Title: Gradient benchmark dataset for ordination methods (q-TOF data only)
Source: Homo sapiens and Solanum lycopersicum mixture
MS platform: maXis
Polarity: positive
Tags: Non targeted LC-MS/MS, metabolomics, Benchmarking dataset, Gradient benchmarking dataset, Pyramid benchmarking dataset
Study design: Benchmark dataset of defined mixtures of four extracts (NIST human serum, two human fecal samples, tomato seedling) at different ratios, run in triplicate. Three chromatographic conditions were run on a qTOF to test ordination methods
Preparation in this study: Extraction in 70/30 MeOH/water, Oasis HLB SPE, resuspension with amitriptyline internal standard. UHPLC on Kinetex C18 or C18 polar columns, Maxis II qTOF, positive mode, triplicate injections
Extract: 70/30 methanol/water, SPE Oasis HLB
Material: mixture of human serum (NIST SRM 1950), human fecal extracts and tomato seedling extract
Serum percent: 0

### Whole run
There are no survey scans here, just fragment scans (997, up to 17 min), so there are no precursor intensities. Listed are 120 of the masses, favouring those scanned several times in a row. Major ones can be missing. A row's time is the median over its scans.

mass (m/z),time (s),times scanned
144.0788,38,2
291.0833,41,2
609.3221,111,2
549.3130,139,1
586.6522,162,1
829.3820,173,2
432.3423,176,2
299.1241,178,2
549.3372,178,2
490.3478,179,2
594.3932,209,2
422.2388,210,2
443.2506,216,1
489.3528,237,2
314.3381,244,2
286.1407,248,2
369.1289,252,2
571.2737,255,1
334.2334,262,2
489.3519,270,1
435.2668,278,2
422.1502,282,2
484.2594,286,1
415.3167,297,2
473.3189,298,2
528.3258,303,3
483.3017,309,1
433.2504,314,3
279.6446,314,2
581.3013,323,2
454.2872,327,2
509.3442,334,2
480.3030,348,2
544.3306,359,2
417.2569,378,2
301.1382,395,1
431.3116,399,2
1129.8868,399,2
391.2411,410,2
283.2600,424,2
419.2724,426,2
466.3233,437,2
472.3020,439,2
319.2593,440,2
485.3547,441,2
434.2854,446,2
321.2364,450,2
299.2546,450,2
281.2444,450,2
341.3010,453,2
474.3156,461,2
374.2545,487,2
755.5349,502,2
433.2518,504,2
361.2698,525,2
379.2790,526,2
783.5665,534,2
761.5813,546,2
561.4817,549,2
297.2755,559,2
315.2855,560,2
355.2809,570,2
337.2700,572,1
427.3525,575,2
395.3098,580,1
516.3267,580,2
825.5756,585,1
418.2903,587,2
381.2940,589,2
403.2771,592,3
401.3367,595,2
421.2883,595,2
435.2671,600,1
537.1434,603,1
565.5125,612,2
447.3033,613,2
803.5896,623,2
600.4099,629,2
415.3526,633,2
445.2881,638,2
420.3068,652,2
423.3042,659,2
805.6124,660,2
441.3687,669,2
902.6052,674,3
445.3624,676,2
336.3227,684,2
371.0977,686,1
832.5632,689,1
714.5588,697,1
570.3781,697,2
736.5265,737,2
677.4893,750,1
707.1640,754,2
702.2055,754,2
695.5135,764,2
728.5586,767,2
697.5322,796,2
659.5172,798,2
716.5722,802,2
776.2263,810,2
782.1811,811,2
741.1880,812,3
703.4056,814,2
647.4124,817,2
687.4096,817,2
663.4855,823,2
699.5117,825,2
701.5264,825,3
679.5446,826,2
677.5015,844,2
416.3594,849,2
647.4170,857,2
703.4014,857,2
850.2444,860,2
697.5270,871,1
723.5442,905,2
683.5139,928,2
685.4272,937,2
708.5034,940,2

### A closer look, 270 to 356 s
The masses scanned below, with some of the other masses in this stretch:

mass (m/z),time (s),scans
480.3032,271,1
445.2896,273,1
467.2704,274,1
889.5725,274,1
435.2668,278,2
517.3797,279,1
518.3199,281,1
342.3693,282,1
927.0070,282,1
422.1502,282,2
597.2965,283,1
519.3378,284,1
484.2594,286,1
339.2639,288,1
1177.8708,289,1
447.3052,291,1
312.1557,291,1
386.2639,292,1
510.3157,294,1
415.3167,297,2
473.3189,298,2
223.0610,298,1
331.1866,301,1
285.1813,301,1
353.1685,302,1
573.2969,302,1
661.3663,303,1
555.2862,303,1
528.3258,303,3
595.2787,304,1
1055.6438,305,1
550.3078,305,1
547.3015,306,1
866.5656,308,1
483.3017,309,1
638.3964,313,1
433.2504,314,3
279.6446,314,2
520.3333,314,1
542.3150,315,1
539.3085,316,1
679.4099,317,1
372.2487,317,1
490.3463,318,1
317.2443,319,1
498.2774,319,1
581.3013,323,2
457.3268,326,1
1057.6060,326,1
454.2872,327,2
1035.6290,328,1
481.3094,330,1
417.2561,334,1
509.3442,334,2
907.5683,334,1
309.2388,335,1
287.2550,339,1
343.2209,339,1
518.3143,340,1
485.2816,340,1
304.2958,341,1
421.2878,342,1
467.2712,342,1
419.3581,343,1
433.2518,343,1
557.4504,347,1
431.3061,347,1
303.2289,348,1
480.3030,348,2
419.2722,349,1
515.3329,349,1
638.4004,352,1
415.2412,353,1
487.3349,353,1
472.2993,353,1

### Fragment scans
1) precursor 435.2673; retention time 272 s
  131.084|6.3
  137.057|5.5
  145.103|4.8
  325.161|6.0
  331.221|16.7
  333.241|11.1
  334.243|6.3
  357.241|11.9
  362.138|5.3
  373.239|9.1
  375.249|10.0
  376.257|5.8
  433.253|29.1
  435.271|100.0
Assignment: Tentative composition C27H40KO2+. This ion alone may not settle the call.

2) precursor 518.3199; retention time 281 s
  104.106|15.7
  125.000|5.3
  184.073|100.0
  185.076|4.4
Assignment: C26H49NO7P+; most likely C26H48NO7P as [M+H]+. No structure assigned. Likely class: Glycerophospholipids.
Annotated peaks:
- 104.106 C5H14NO+
- 125.000 C2H6O4P+
- 184.073 C5H15NO4P+

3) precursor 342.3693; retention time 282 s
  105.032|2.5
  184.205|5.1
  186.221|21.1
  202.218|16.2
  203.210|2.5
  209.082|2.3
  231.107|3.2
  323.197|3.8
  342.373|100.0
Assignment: Tentative composition C22H48NO+.
Annotated peaks:
- 184.205 C12H26N+
- 186.221 C12H28N+
- 202.218 C12H28NO+
- 342.373 C22H48NO+ (precursor)

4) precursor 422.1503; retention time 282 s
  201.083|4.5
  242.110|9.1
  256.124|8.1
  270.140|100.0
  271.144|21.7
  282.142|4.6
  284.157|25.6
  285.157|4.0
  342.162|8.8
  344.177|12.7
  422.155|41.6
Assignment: Tentatively CC(C)c1nc(N(C)S(C)(=O)=O)nc(-c2ccc(F)cc2)c1C=CC1OCCO1 or a related isomer (C20H24FN3O4S, [M+H]+).
Annotated peaks:
- 201.083 C12H10FN2+
- 256.124 C15H15FN3+
- 344.177 C19H23FN3O2+ (loss of CH2O2S)
- 422.155 C20H25FN3O4S+ (precursor)

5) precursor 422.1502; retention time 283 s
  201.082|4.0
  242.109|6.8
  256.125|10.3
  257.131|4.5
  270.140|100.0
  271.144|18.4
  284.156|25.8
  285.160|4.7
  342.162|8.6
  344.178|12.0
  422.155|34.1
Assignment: Tentatively CC(C)c1nc(N(C)S(C)(=O)=O)nc(-c2ccc(F)cc2)c1C=CC1OCCO1 or a related isomer (C20H24FN3O4S, [M+H]+).
Annotated peaks:
- 201.082 C12H10FN2+
- 344.178 C19H23FN3O2+ (loss of CH2O2S)
- 422.155 C20H25FN3O4S+ (precursor)

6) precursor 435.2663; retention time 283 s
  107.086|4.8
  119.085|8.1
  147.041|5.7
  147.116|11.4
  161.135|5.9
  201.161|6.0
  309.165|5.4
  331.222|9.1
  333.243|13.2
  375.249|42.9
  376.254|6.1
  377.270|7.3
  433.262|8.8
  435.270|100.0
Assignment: Tentative composition C27H40KO2+. This ion alone may not settle the call.
Annotated peaks:
- 107.086 C8H11+
- 119.085 C9H11+
- 147.116 C11H15+
- 375.249 C25H36K+ (loss of C2H4O2)

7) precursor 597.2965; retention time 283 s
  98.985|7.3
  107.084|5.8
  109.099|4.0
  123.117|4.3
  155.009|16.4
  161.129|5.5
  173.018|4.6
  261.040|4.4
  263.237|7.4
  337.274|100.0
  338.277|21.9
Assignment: [M+H]+ of LPI 18:2, C27H49O12P.
Annotated peaks:
- 98.985 H4O4P+
- 107.084 C8H11+
- 123.117 C9H15+
- 155.009 C3H8O5P+
- 261.040 C13H9O6+
- 263.237 C18H31O+
- 337.274 C21H37O3+

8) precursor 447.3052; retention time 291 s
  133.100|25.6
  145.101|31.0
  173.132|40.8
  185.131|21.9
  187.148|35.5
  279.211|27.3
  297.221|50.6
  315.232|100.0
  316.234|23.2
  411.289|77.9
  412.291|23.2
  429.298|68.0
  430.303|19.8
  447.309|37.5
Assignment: C27H43O5+; most likely C27H42O5 as [M+H]+. No structure assigned. Likely class: Prenol lipids.
Annotated peaks:
- 133.100 C10H13+
- 145.101 C11H13+
- 173.132 C13H17+
- 185.131 C14H17+
- 187.148 C14H19+
- 297.221 C21H29O+
- 315.232 C21H31O2+
- 411.289 C27H39O3+ (loss of 2 H2O)
- 429.298 C27H41O4+ (loss of H2O)
- 447.309 C27H43O5+ (precursor)
Structure candidates for C27H42O5 [M+H]+, most likely first:
- CC1CCC2(OC1)OC1CC3C4CCC5CC(O)C(O)CC5(C)C4CC(=O)C3(C)C1C2C 25%
- CC1CCC2(OC1)OC1CC3C4CCC5CC(O)CCC5(C)C4CC(=O)C3(C)C1(O)C2C 12%
- CC1CCC2(OC1)OC1(O)CC3C4CCC5CC(O)CCC5(C)C4CC(=O)C3(C)C1C2C 4%
- something else 59%

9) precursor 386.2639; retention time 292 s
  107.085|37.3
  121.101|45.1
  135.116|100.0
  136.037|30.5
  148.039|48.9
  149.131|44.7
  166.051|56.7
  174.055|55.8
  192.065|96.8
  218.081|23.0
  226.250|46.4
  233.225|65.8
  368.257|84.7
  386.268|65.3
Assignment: Ion formula C24H36NO3+; adduct and structure open.
Annotated peaks:
- 107.085 C8H11+
- 121.101 C9H13+
- 135.116 C10H15+
- 148.039 C8H6NO2+
- 149.131 C11H17+
- 166.051 C8H8NO3+
- 174.055 C10H8NO2+
- 192.065 C10H10NO3+
- 218.081 C12H12NO3+
- 233.225 C17H29+
- 368.257 C24H34NO2+ (loss of H2O)
- 386.268 C24H36NO3+ (precursor)

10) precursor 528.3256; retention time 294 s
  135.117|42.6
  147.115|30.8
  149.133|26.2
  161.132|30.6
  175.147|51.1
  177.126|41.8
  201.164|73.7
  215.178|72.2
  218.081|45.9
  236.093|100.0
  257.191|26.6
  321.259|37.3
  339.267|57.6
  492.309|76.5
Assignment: Tentatively CC(CCC(=O)Nc1ccc(O)c(C(=O)O)c1)C1CCC2C3C(O)CC4CC(O)CCC4(C)C3CCC12C or a related isomer (C31H45NO6, [M+H]+). Likely class: Steroids and steroid derivatives.
Annotated peaks:
- 135.117 C10H15+
- 149.133 C11H17+
- 161.132 C12H17+
- 175.147 C13H19+
- 177.126 C12H17O+
- 201.164 C15H21+
- 215.178 C16H23+
- 218.081 C12H12NO3+
- 236.093 C12H14NO4+
- 257.191 C18H25O+
- 321.259 C24H33+
- 339.267 C24H35O+
- 492.309 C31H42NO4+ (loss of 2 H2O)
Structure candidates for C31H45NO6 [M+H]+, most likely first:
- CC(CCC(=O)Nc1ccc(O)c(C(=O)O)c1)C1CCC2C3C(O)CC4CC(O)CCC4(C)C3CCC12C 21%
- something else 79%

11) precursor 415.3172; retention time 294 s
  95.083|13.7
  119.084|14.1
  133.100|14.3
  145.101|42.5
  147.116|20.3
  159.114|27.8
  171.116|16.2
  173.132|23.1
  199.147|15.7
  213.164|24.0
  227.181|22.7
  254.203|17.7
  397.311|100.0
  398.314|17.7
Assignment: [M+H-2H2O]+ of C27H46O5; probably trihydroxycholestanoic acid, CC(CCCC(C)C1CCC2C3C(O)CC4CC(O)CCC4(C)C3CC(O)C12C)C(=O)O or a near isomer. Likely class: Steroids and steroid derivatives.
Annotated peaks:
- 119.084 C9H11+
- 133.100 C10H13+
- 145.101 C11H13+
- 147.116 C11H15+
- 171.116 C13H15+
- 173.132 C13H17+
- 199.147 C15H19+
- 213.164 C16H21+
- 227.181 C17H23+
- 397.311 C27H41O2+ (loss of H2O)
Structure candidates for C27H46O5 [M+H-2H2O]+, most likely first:
- trihydroxycholestanoic acid, CC(CCCC(C)C1CCC2C3C(O)CC4CC(O)CCC4(C)C3CC(O)C12C)C(=O)O 11%
- CC(CCCC(C)C1CC(O)C2C3C(O)CC4CC(O)CCC4(C)C3CCC12C)C(=O)O 6%
- CCC1C(O)C2C(CC(O)C3(C)C(C(C)CC(C)C(=O)O)CCC23)C2(C)CCC(O)CC12 4%
- something else 79%

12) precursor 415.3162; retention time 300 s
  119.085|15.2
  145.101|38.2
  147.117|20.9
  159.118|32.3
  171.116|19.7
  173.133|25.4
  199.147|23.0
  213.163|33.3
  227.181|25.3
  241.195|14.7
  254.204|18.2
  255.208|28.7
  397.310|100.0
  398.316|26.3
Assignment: [M+H-2H2O]+ of C27H46O5; probably trihydroxycholestanoic acid, CC(CCCC(C)C1CCC2C3C(O)CC4CC(O)CCC4(C)C3CC(O)C12C)C(=O)O or a near isomer. Likely class: Steroids and steroid derivatives.
Annotated peaks:
- 119.085 C9H11+
- 145.101 C11H13+
- 147.117 C11H15+
- 159.118 C12H15+
- 171.116 C13H15+
- 173.133 C13H17+
- 199.147 C15H19+
- 213.163 C16H21+
- 227.181 C17H23+
- 241.195 C18H25+
- 255.208 C19H27+
- 397.310 C27H41O2+ (loss of H2O)
Structure candidates for C27H46O5 [M+H-2H2O]+, most likely first:
- trihydroxycholestanoic acid, CC(CCCC(C)C1CCC2C3C(O)CC4CC(O)CCC4(C)C3CC(O)C12C)C(=O)O 11%
- CC(CCCC(C)C1CC(O)C2C3C(O)CC4CC(O)CCC4(C)C3CCC12C)C(=O)O 6%
- CCC1C(O)C2C(CC(O)C3(C)C(C(C)CC(C)C(=O)O)CCC23)C2(C)CCC(O)CC12 4%
- something else 79%

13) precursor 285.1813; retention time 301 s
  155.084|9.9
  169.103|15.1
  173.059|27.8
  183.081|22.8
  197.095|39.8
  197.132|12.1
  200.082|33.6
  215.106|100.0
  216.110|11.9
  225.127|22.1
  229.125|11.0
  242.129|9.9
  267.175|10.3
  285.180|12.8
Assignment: Ion formula C19H25O2+; adduct and structure open.
Annotated peaks:
- 155.084 C12H11+
- 169.103 C13H13+
- 173.059 C11H9O2+
- 183.081 C13H11O+
- 197.095 C14H13O+ (loss of C5H12O)
- 197.132 C15H17+ (loss of C4H8O2)
- 215.106 C14H15O2+ (loss of C5H10)
- 225.127 C16H17O+ (loss of C3H8O)
- 267.175 C19H23O+ (loss of H2O)

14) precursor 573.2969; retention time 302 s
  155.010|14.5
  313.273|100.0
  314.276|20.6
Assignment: Probably LPI 16:0, C25H49O12P, as [M+H]+.
Annotated peaks:
- 155.010 C3H8O5P+
- 313.273 C19H37O3+

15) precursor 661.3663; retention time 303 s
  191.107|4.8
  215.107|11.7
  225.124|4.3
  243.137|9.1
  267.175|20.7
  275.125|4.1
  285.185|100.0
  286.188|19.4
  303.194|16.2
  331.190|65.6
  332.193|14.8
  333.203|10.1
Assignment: Ion formula C40H53O8+; adduct and structure open. Likely class: Prenol lipids.
Annotated peaks:
- 191.107 C12H15O2+
- 215.107 C14H15O2+
- 243.137 C16H19O2+
- 267.175 C19H23O+
- 275.125 C16H19O4+
- 285.185 C19H25O2+
- 303.194 C19H27O3+
- 331.190 C20H27O4+
- 333.203 C20H29O4+

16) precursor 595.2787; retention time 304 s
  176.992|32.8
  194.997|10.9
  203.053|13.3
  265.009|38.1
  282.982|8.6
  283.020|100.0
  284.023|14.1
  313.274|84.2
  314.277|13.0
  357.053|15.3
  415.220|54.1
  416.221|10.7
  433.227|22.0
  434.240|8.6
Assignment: Elutes with scan 14, and together they fit one molecule, C25H49O12P, as [M+H]+ there and [M+Na]+ here. Probably LPI 16:0, C25H49O12P, as [M+Na]+.
Annotated peaks:
- 176.992 C3H7NaO5P+
- 313.274 C19H37O3+
- 357.053 C9H19NaO11P+
- 415.220 C19H37NaO6P+

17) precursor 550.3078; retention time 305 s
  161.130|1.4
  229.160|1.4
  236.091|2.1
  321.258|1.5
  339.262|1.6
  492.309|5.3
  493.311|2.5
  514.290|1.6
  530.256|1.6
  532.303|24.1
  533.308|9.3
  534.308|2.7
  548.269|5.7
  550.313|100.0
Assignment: Comes out with scan 10, and together they fit one molecule, C31H45NO6, as [M+H]+ there and [M+Na]+ here. The ion is then C31H45NNaO6+.
Annotated peaks:
- 229.160 C16H21O+
- 339.262 C22H36NaO+
- 532.303 C31H43NNaO5+ (loss of H2O)
- 550.313 C31H45NNaO6+ (precursor)
Structure candidates for C31H45NO6 [M+Na]+, most likely first:
- CC(CCC(=O)Nc1ccc(O)c(C(=O)O)c1)C1CCC2C3CCC4CC(O)CCC4(C)C3CC(O)C12C (in silico) 15%
- CC(CCC(=O)Nc1ccc(O)c(C(=O)O)c1)C1CCC2C3C(O)CC4CC(O)CCC4(C)C3CCC12C 5%
- something else 80%

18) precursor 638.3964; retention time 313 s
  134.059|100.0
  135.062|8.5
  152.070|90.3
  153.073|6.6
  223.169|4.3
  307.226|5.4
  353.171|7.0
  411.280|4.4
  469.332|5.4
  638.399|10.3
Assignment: Tentatively CNc1ccccc1C(=O)OC1CC2(C)C(O)CC3(C)C(C(=O)CC4C5(C)CCC(O)C(C)(CO)C5CCC43C)C2CC1(C)C=O or a related isomer (C38H55NO7, [M+H]+). Likely class: Prenol lipids.
Annotated peaks:
- 134.059 C8H8NO+
- 152.070 C8H10NO2+
- 223.169 C14H23O2+
- 307.226 C19H31O3+
- 353.171 C22H25O4+
- 469.332 C30H45O4+
Structure candidates for C38H55NO7 [M+H]+, most likely first:
- CNc1ccccc1C(=O)OC1CC2(C)C(O)CC3(C)C(C(=O)CC4C5(C)CCC(O)C(C)(CO)C5CCC43C)C2CC1(C)C=O 26%
- CNc1ccccc1C(=O)OC1CC2(C)C(O)CC3(C)C4(C)CCC5C(C)(CO)C(O)CCC5(C)C4CC4OC43C2CC1(C)C=O 18%
- something else 56%

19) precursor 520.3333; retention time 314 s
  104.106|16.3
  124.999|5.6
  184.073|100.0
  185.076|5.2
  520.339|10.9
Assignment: A weak lead: LPC 18:2, C26H50NO7P, [M+H]+.
Annotated peaks:
- 104.106 C5H14NO+
- 124.999 C2H6O4P+
- 184.073 C5H15NO4P+
- 520.339 C26H51NO7P+ (precursor)

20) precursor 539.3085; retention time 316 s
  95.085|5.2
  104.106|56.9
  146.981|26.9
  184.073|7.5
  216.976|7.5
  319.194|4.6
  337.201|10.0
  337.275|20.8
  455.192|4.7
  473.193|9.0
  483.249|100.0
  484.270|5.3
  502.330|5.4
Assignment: A weak lead: LPS 16:0, C22H44NO9P, [M+CH3CN+H]+. This ion alone may not settle the call.
Annotated peaks:
- 95.085 C7H11+
- 104.106 C5H14NO+
- 184.073 C5H15NO4P+
- 483.249 C20H40N2O9P+ (loss of C4H8)
- 484.270 C21H43NO9P+ (loss of C3H5N)

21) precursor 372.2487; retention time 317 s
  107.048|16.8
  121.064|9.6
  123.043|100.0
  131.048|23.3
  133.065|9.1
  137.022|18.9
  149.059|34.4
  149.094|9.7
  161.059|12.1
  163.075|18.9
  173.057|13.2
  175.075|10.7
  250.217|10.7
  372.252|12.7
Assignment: C23H34NO3+; most likely C23H33NO3 as [M+H]+. No structure assigned.
Annotated peaks:
- 107.048 C7H7O+
- 121.064 C8H9O+
- 123.043 C7H7O2+
- 131.048 C9H7O+
- 133.065 C9H9O+
- 137.022 C7H5O3+
- 149.059 C9H9O2+
- 161.059 C10H9O2+
- 163.075 C10H11O2+
- 175.075 C11H11O2+
- 250.217 C16H28NO+
- 372.252 C23H34NO3+ (precursor)
Structure candidates for C23H33NO3 [M+H]+, most likely first:
- CC(C)CNC(=O)C=CC=CCCCCCCC=Cc1ccc(O)c(O)c1 (in silico) 17%
- CC(C)CNC(=O)C=CCCCCCCCC=Cc1ccc2c(c1)OCO2 8%
- something else 75%

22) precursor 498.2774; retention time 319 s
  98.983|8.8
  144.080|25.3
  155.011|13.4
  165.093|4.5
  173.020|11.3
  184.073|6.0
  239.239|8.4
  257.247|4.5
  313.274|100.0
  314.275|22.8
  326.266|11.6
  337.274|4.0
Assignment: Probably LPS 16:0, C22H44NO9P, as [M+H]+.
Annotated peaks:
- 98.983 H4O4P+
- 144.080 C10H10N+
- 155.011 C3H8O5P+
- 173.020 C3H10O6P+
- 184.073 C5H15NO4P+
- 239.239 C16H31O+
- 257.247 C16H33O2+
- 313.274 C19H37O3+
- 326.266 C19H36NO3+
- 337.274 C21H37O3+

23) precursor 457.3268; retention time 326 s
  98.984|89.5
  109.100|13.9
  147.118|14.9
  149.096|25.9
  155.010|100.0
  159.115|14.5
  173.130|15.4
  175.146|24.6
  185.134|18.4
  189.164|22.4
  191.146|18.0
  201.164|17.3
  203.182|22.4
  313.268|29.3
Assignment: Tentative composition C29H45O4+. This scan alone may not settle the call. Much of the strong signal is not assigned to this ion.

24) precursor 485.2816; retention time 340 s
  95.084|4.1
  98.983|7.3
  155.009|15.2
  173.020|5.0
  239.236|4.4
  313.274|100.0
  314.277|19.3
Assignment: A weak lead: LPG 16:0, C22H45O9P, [M+H]+.
Annotated peaks:
- 95.084 C7H11+
- 98.983 H4O4P+
- 155.009 C3H8O5P+
- 173.020 C3H10O6P+
- 239.236 C16H31O+
- 313.274 C19H37O3+

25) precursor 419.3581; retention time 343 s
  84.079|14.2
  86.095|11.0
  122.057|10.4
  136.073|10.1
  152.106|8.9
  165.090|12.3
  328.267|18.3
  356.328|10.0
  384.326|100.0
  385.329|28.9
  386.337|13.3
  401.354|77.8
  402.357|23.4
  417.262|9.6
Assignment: Tentative composition C26H47N2O2+.
Annotated peaks:
- 84.079 C5H10N+
- 86.095 C5H12N+
- 152.106 C9H14NO+
- 165.090 C10H13O2+
- 356.328 C25H42N+ (loss of CH5NO2)
- 384.326 C26H42NO+ (loss of H2O + NH3)
- 401.354 C26H45N2O+ (loss of H2O)

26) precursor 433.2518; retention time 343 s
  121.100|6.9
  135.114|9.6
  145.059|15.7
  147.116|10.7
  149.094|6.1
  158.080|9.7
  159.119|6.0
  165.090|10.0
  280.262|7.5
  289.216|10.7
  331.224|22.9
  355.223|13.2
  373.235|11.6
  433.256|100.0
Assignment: Tentative composition C23H38NaO6+. This scan alone may not settle the call.
Annotated peaks:
- 149.094 C8H14NaO+
- 159.119 C12H15+
- 373.235 C21H34NaO4+ (loss of C2H4O2)
- 433.256 C23H38NaO6+ (precursor)

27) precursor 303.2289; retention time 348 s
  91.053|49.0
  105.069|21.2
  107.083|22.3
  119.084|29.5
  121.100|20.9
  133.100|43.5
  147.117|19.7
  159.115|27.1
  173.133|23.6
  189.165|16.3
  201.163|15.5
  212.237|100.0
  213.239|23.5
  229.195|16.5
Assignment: Ion formula C20H31O2+; adduct and structure open.
Annotated peaks:
- 91.053 C7H7+
- 105.069 C8H9+
- 119.084 C9H11+
- 121.100 C9H13+
- 133.100 C10H13+
- 147.117 C11H15+
- 159.115 C12H15+
- 173.133 C13H17+
- 189.165 C14H21+
- 201.163 C15H21+
- 229.195 C17H25+ (loss of C3H6O2)

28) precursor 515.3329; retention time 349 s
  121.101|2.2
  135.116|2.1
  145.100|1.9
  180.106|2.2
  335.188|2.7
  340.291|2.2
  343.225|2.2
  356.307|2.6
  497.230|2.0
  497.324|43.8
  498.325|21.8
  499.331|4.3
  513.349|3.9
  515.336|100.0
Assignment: Tentative composition C29H48NaO6+. This scan alone may not settle the call.
Annotated peaks:
- 121.101 C9H13+
- 135.116 C10H15+
- 335.188 C19H27O5+
- 497.324 C29H46NaO5+ (loss of H2O)
- 515.336 C29H48NaO6+ (precursor)

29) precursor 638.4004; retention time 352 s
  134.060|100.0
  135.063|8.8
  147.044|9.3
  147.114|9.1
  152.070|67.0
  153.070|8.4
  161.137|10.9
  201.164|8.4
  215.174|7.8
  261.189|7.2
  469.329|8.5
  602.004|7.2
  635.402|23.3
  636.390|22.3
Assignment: C38H56NO7+; most likely C38H55NO7 as [M+H]+. No structure assigned. This scan alone may not settle the call.
Annotated peaks:
- 134.060 C8H8NO+
- 147.044 C9H7O2+
- 152.070 C8H10NO2+
- 201.164 C15H21+
- 469.329 C30H45O4+
Structure candidates for C38H55NO7 [M+H]+, most likely first:
- CNc1ccccc1C(=O)OC1CC2(C)C(O)CC3(C)C(C(=O)CC4C5(C)CCC(O)C(C)(CO)C5CCC43C)C2CC1(C)C=O 32%
- CNc1ccccc1C(=O)OC1CC2(C)C(O)CC3(C)C4(C)CCC5C(C)(CO)C(O)CCC5(C)C4CC4OC43C2CC1(C)C=O 13%
- something else 55%

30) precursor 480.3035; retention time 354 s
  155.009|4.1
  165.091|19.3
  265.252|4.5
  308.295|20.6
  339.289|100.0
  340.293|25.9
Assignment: C23H47NO7P+; most likely C23H46NO7P as [M+H]+. No structure assigned. Likely class: Glycerophospholipids.
Annotated peaks:
- 155.009 C3H8O5P+
- 165.091 C10H13O2+
- 265.252 C18H33O+
- 308.295 C20H38NO+
- 339.289 C21H39O3+

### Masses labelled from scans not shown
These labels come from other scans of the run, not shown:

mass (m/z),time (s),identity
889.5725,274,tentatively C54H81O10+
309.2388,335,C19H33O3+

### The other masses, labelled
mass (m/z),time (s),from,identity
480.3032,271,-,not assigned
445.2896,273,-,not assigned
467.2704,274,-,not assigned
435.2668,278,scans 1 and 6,tentatively C27H40KO2+
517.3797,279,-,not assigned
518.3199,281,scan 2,probably C26H48NO7P [M+H]+
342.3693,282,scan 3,tentatively C22H48NO+
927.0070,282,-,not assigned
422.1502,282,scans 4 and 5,"tentatively CC(C)c1nc(N(C)S(C)(=O)=O)nc(-c2ccc(F)cc2)c1C=CC1OCCO1 or an isomer, C20H24FN3O4S [M+H]+"
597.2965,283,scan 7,"LPI 18:2, C27H49O12P [M+H]+"
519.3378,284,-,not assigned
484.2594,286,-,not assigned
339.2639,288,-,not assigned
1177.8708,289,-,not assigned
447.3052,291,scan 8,probably C27H42O5 [M+H]+
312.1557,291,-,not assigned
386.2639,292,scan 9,C24H36NO3+
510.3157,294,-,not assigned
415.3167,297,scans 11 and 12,"likely trihydroxycholestanoic acid or an isomer, C27H46O5 [M+H-2H2O]+"
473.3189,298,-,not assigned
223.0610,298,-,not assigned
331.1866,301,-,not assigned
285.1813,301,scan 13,C19H25O2+
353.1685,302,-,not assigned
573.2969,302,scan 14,"likely LPI 16:0, C25H49O12P [M+H]+"
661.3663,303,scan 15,C40H53O8+
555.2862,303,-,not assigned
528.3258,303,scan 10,"tentatively CC(CCC(=O)Nc1ccc(O)c(C(=O)O)c1)C1CCC2C3C(O)CC4CC(O)CCC4(C)C3CCC12C or an isomer, C31H45NO6 [M+H]+"
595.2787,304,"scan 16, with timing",probably [M+Na]+ of the molecule that gives 573.2969 (likely LPI 16:0)
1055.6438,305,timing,probably [2M+H]+ of the molecule that gives 528.3258 (C31H45NO6)
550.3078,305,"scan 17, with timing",probably [M+Na]+ of the molecule that gives 528.3258 (C31H45NO6)
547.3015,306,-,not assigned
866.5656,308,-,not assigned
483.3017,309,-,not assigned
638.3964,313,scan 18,"tentatively CNc1ccccc1C(=O)OC1CC2(C)C(O)CC3(C)C(C(=O)CC4C5(C)CCC(O)C(C)(CO)C5CCC43C)C2CC1(C)C=O or an isomer, C38H55NO7 [M+H]+"
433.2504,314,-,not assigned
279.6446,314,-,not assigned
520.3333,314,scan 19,"tentatively LPC 18:2, C26H50NO7P [M+H]+"
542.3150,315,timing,probably [M+Na]+ of the molecule that gives 520.3333 (tentatively LPC 18:2)
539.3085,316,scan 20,"tentatively LPS 16:0, C22H44NO9P [M+CH3CN+H]+"
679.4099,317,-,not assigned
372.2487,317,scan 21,probably C23H33NO3 [M+H]+
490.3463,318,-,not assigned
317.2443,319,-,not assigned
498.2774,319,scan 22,"likely LPS 16:0, C22H44NO9P [M+H]+"
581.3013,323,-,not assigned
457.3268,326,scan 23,tentatively C29H45O4+ (the spectrum may be mixed)
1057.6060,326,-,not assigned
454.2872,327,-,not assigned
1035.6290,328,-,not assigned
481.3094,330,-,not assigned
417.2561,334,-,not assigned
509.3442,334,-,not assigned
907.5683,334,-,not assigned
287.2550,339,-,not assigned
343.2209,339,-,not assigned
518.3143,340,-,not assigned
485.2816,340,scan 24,"tentatively LPG 16:0, C22H45O9P [M+H]+"
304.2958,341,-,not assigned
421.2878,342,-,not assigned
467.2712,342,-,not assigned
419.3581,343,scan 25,tentatively C26H47N2O2+
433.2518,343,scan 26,tentatively C23H38NaO6+
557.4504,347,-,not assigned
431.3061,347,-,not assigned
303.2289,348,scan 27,C20H31O2+
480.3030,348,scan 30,probably C23H46NO7P [M+H]+
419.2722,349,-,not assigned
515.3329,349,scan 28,tentatively C29H48NaO6+
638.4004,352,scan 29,probably C38H55NO7 [M+H]+
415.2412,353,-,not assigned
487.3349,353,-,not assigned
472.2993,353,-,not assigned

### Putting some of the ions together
- At 302 s, 2 masses probably come from one molecule, likely LPI 16:0 (C25H49O12P): 573.2969 [M+H]+ and 595.2787 [M+Na]+.
- At 303 s, 3 masses probably come from one molecule, tentatively CC(CCC(=O)Nc1ccc(O)c(C(=O)O)c1)C1CCC2C3C(O)CC4CC(O)CCC4(C)C3CCC12C or an isomer (C31H45NO6): 528.3258 [M+H]+, 550.3078 [M+Na]+ and 1055.6438 [2M+H]+.
- At 314 s, 2 masses probably come from one molecule, tentatively LPC 18:2 (C26H50NO7P): 520.3333 [M+H]+ and 542.3150 [M+Na]+.